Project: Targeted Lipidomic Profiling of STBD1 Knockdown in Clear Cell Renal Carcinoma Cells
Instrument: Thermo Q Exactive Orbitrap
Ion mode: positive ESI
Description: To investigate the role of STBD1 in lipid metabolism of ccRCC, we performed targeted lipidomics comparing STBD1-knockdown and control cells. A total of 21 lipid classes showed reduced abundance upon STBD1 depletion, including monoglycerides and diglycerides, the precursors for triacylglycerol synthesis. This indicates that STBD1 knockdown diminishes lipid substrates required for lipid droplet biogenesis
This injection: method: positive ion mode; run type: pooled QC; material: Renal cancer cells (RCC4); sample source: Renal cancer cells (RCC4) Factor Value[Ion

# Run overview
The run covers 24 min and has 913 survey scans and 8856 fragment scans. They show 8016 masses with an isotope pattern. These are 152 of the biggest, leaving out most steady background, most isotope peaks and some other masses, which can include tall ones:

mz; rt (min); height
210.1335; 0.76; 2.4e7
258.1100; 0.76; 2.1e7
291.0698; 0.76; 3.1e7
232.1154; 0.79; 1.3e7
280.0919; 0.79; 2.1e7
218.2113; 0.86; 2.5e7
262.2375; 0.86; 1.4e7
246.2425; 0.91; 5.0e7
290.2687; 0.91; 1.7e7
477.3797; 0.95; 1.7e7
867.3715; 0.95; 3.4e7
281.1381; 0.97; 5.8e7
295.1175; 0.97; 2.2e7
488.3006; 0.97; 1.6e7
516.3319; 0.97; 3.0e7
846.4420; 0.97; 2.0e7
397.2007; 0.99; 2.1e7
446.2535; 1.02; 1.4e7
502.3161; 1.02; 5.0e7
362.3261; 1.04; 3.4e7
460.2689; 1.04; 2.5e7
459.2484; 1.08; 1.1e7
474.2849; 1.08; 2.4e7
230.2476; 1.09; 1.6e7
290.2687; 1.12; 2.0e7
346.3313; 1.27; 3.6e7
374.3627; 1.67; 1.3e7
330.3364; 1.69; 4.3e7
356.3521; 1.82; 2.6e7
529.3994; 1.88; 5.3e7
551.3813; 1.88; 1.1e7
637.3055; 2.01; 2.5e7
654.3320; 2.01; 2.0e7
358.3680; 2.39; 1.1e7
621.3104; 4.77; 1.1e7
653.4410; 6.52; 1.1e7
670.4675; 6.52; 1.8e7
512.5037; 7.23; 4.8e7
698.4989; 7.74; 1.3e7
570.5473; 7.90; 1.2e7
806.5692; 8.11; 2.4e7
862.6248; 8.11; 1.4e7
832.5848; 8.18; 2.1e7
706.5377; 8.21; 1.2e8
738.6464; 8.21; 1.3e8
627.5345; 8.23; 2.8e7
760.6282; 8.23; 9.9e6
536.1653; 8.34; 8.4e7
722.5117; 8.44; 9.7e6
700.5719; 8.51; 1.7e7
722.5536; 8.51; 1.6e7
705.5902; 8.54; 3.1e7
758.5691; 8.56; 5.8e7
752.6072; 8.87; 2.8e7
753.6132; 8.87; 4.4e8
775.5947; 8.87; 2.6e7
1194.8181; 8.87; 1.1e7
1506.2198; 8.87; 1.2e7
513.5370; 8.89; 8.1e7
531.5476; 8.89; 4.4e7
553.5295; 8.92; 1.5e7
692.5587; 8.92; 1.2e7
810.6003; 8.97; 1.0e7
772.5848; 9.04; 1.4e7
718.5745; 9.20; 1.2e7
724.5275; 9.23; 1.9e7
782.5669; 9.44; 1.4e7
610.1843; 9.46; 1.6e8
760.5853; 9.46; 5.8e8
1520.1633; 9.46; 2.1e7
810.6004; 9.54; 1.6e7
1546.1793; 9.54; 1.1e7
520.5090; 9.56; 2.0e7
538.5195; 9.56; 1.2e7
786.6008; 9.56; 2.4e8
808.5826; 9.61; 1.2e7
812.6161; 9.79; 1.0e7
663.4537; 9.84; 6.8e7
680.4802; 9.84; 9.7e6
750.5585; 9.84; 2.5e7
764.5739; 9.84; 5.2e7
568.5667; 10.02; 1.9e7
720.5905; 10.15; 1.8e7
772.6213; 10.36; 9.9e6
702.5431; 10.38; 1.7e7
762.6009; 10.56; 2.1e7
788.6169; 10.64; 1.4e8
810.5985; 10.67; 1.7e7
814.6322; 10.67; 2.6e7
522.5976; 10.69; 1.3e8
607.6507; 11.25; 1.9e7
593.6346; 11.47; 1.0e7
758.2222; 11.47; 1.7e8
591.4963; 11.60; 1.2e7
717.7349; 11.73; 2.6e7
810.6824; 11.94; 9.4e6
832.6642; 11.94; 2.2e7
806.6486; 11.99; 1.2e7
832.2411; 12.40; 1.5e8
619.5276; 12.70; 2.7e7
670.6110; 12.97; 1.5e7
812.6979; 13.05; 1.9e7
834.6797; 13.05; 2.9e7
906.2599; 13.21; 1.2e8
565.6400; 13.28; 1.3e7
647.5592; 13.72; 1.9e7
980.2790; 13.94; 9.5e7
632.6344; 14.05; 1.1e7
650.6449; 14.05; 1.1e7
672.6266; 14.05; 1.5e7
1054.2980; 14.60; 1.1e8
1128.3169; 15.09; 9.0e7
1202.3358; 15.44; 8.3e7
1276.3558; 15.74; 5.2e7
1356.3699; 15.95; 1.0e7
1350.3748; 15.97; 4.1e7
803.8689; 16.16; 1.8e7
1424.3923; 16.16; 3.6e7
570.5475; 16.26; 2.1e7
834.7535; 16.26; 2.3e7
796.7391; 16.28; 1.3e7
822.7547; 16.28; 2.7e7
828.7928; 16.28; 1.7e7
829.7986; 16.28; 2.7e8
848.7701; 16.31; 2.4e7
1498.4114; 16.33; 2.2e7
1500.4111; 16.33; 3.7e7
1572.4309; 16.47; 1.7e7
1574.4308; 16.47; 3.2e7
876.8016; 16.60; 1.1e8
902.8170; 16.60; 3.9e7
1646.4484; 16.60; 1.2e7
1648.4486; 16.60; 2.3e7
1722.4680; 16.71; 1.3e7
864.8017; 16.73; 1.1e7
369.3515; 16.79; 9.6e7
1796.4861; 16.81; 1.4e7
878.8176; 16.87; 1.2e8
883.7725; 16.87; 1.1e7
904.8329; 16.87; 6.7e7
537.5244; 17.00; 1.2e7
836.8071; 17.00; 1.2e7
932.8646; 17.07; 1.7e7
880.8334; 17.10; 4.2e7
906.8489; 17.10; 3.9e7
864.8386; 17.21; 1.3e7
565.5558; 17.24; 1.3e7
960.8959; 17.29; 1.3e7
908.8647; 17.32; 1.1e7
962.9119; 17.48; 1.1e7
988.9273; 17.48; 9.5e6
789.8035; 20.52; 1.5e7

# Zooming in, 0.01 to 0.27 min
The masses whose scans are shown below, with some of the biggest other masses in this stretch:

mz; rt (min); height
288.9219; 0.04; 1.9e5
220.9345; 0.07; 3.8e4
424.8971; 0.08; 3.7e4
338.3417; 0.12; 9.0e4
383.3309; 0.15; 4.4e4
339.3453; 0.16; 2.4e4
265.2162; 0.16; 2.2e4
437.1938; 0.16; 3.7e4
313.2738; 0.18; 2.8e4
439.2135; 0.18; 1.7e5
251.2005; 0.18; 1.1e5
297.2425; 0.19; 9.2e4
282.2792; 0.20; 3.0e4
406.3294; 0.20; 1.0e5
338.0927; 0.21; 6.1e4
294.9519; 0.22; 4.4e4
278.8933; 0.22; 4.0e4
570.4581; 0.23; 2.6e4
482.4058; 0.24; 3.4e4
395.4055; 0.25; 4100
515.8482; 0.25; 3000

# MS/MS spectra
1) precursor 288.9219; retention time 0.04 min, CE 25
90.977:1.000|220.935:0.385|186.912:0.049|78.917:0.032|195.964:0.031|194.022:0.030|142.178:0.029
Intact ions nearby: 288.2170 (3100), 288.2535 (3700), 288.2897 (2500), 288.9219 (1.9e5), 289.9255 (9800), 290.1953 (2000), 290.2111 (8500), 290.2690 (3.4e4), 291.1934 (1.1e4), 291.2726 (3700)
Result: Likely inorganic or metal-containing ion.

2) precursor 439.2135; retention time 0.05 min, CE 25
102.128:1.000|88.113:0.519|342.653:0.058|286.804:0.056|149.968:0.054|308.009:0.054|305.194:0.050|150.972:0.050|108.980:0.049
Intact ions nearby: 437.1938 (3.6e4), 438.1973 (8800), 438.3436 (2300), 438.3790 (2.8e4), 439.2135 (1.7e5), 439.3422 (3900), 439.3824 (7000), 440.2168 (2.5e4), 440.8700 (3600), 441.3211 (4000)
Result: By mass alone: 102.128 C6H16N+, 88.113 C5H14N+.

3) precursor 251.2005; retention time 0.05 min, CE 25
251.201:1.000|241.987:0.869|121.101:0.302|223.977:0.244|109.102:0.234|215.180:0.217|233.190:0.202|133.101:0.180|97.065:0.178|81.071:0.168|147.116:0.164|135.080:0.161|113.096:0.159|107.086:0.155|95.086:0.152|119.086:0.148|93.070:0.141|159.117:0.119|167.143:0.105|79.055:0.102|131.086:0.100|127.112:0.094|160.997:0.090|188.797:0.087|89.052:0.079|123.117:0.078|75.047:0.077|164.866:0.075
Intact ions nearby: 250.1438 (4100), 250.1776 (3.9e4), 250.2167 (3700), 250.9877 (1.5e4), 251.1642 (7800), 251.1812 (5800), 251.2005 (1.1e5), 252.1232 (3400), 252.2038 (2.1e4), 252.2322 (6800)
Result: Ion formula C16H27O2+; adduct and structure open.
Assigned peaks: 79.055 C6H7+ | 81.071 C6H9+ | 93.070 C7H9+ | 95.086 C7H11+ | 97.065 C6H9O+ | 107.086 C8H11+ | 109.102 C8H13+ | 113.096 C7H13O+ | 119.086 C9H11+ | 121.101 C9H13+ | 123.117 C9H15+ | 127.112 C8H15O+ | 131.086 C10H11+ | 133.101 C10H13+ | 135.080 C9H11O+ | 167.143 C11H19O+ | 215.180 C16H23+ | 251.201 C16H27O2+ (precursor)

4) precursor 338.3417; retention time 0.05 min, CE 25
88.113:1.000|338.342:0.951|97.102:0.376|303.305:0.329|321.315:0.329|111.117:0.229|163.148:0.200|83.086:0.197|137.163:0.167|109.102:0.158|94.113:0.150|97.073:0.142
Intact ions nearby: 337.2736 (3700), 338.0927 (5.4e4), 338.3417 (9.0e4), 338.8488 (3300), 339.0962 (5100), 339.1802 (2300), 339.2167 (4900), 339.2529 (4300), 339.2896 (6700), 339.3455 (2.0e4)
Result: Probably FA 22:1 amide, C22H43NO, as [M+H]+.
Assigned peaks: 83.086 C6H11+ | 88.113 C5H14N+ | 97.102 C7H13+ | 109.102 C8H13+ | 111.117 C8H15+ | 163.148 C12H19+ | 303.305 C22H39+ | 338.342 C22H44NO+ (precursor)

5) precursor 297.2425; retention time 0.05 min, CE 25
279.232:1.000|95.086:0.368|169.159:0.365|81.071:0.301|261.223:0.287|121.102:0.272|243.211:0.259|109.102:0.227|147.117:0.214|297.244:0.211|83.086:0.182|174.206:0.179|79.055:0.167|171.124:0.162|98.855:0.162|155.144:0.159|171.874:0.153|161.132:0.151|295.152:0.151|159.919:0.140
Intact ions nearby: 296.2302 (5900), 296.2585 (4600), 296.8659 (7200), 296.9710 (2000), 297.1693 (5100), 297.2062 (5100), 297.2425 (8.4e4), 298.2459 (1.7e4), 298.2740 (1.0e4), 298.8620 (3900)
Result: Ion formula C18H33O3+; adduct and structure open.
Assigned peaks: 79.055 C6H7+ | 81.071 C6H9+ | 83.086 C6H11+ | 95.086 C7H11+ | 109.102 C8H13+ | 121.102 C9H13+ | 147.117 C11H15+ | 155.144 C10H19O+ | 161.132 C12H17+ | 169.159 C11H21O+ | 261.223 C18H29O+ | 279.232 C18H31O2+ | 297.244 C18H33O3+ (precursor)

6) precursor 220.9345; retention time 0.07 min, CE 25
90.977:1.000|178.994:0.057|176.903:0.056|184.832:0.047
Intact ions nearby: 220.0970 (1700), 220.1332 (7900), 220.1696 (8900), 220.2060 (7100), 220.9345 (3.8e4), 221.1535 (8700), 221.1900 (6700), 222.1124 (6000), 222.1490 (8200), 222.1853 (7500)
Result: Likely inorganic or metal-containing ion.

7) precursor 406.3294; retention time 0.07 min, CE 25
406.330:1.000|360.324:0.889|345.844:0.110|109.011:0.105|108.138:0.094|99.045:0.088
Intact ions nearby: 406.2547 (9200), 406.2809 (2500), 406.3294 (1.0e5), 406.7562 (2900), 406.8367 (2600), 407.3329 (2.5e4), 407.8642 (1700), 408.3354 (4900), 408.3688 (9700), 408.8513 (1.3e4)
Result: Ion formula probably C23H45NNaO3+.
Assigned peaks: 99.045 C5H7O2+ | 360.324 C22H43NNaO+ | 406.330 C23H45NNaO3+ (precursor)
Ranked candidates for C23H45NO3 [M+Na]+: Serinolamide A, CCCCCCCCCCCCCC=CCCC(=O)N(C)C(CO)COC (26%) | none of these (74%)

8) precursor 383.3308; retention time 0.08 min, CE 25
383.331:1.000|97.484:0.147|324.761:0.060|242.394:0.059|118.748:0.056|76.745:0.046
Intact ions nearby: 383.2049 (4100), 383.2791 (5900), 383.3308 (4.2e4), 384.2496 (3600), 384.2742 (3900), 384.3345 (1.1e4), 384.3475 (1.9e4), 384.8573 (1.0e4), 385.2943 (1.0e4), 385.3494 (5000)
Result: Ion formula probably C27H43O+. A better scan would help confirm this.

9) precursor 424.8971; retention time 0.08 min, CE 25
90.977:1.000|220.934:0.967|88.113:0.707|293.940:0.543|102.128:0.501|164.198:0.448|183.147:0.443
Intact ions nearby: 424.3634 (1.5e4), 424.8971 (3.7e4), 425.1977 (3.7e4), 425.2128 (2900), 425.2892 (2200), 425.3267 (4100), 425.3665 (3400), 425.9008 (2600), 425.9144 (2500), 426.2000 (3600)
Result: Likely inorganic or metal-containing ion. The spectrum may be mixed.

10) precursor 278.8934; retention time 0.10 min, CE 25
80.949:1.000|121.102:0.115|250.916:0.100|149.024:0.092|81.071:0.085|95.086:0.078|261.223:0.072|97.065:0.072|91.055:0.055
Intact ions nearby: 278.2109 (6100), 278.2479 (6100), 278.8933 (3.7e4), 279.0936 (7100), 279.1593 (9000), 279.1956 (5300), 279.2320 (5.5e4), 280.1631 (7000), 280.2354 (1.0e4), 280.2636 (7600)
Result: Likely inorganic or metal-containing ion. A better scan would help confirm this. The spectrum may be mixed.

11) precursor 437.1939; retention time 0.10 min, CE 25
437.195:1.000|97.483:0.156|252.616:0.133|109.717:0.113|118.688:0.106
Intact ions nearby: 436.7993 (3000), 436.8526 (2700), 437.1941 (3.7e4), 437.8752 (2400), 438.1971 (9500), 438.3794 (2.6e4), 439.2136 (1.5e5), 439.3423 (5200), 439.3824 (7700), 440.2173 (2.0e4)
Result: Ion formula probably C24H30NaO6+. Another ion of the same compound would help confirm this.

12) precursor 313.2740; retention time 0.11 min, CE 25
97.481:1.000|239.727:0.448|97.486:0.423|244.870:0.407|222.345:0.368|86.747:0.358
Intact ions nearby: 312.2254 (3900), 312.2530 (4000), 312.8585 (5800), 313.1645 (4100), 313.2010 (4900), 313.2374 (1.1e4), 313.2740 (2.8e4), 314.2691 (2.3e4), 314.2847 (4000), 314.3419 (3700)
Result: Ion formula probably C19H37O3+. A better scan would help confirm this. Some main peaks are unassigned, so the spectrum may be mixed.

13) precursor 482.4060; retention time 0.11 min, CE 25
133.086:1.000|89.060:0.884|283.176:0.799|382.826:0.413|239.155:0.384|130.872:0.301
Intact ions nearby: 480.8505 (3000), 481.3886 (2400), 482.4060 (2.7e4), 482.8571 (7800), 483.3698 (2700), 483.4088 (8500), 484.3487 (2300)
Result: Tentatively CCCCCCCCCCCCCOCCOCCOCCOCCOCCOCCO or a related isomer (C25H52O7, [M+NH4]+). Class: Organooxygen compounds.
Assigned peaks: 283.176 C12H27O7+
Ranked candidates for C25H52O7 [M+NH4]+: CCCCCCCCCCCCCOCCOCCOCCOCCOCCOCCO (30%) | none of these (70%)

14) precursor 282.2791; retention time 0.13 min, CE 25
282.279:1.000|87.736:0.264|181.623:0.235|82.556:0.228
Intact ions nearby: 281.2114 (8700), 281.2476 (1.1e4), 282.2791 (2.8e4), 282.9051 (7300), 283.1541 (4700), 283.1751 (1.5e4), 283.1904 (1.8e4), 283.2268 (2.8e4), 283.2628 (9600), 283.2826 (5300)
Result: Ion formula C18H36NO+; adduct and structure open. A better scan would help confirm this.

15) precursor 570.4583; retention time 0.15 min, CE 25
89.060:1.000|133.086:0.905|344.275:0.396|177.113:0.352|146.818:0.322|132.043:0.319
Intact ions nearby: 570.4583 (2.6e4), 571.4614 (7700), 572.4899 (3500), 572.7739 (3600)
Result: Ion C29H64NO9+, likely [M+NH4]+ of C29H60O9; structure open. Class: Organooxygen compounds.
Assigned peaks: 89.060 C4H9O2+ | 133.086 C6H13O3+ | 177.113 C8H17O4+

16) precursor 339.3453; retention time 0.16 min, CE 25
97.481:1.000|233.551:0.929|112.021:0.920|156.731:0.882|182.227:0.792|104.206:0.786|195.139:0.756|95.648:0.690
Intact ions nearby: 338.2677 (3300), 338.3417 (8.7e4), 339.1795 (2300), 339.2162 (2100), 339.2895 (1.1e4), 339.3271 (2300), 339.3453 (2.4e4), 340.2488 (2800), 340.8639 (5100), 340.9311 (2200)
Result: Ion formula C22H44NO+; adduct and structure open. What was isolated is the M+1 isotope of that ion.

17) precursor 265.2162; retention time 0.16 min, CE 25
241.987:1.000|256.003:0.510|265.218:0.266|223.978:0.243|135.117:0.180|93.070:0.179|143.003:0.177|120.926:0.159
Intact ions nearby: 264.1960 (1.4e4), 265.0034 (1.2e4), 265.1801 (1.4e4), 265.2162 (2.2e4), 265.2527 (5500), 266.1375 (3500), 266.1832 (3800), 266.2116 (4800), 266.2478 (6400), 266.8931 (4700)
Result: Ion formula probably C17H29O2+. Another ion of the same compound would help confirm this. Some main peaks are unassigned, so the spectrum may be mixed. The spectrum may be mixed.

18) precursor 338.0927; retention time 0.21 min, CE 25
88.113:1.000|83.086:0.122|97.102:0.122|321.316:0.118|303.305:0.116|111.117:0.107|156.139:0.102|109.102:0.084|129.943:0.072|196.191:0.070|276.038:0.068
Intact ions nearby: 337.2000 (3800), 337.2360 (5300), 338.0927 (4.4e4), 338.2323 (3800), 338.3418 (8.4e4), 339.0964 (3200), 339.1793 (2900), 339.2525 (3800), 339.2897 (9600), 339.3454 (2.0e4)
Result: By mass alone: 156.139 C9H18NO+, 111.117 C8H15+, 109.102 C8H13+, 97.102 C7H13+, 88.113 C5H14N+, 83.086 C6H11+. The spectrum may be mixed.

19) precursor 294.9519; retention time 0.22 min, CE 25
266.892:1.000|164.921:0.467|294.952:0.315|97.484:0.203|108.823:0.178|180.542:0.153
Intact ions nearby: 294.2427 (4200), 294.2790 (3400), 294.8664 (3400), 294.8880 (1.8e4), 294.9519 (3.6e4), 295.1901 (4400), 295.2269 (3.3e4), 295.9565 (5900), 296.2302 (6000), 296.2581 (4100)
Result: Likely inorganic or metal-containing ion. A better scan would help confirm this. The spectrum may be mixed.

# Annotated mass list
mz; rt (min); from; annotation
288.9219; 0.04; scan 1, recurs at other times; probably an inorganic or metal-containing ion (perhaps background, or a peak's tail)
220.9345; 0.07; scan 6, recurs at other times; probably an inorganic or metal-containing ion (perhaps background, or a peak's tail)
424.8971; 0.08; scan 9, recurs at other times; probably an inorganic or metal-containing ion (perhaps background, or a peak's tail)
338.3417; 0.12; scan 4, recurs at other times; likely FA 22:1 amide, C22H43NO [M+H]+, usually a lab contaminant (perhaps background, or a peak's tail)
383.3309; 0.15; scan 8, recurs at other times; tentatively C27H43O+ (perhaps background, or a peak's tail)
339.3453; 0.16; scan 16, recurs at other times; perhaps an isotope peak of C22H44NO+ (perhaps background, or a peak's tail)
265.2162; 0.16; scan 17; tentatively C17H29O2+ (the spectrum may be mixed)
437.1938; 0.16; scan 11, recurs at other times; tentatively C24H30NaO6+ (perhaps background, or a peak's tail)
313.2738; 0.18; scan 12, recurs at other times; tentatively C19H37O3+ (the spectrum may be mixed) (perhaps background, or a peak's tail)
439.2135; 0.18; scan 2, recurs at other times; unknown (perhaps background, or a peak's tail)
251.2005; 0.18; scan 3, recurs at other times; C16H27O2+ (perhaps background, or a peak's tail)
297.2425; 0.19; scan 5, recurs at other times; C18H33O3+ (perhaps background, or a peak's tail)
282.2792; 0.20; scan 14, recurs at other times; probably C18H36NO+ (perhaps background, or a peak's tail)
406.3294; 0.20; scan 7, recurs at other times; tentatively C23H45NNaO3+ (perhaps background, or a peak's tail)
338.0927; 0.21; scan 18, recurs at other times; unknown (perhaps background, or a peak's tail)
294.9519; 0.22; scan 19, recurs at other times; probably an inorganic or metal-containing ion (perhaps background, or a peak's tail)
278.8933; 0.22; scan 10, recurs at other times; probably an inorganic or metal-containing ion (perhaps background, or a peak's tail)
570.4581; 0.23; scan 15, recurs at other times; probably C29H60O9 [M+NH4]+ (perhaps background, or a peak's tail)
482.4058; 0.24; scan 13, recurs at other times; tentatively CCCCCCCCCCCCCOCCOCCOCCOCCOCCOCCO or an isomer, C25H52O7 [M+NH4]+, usually a lab contaminant (perhaps background, or a peak's tail)
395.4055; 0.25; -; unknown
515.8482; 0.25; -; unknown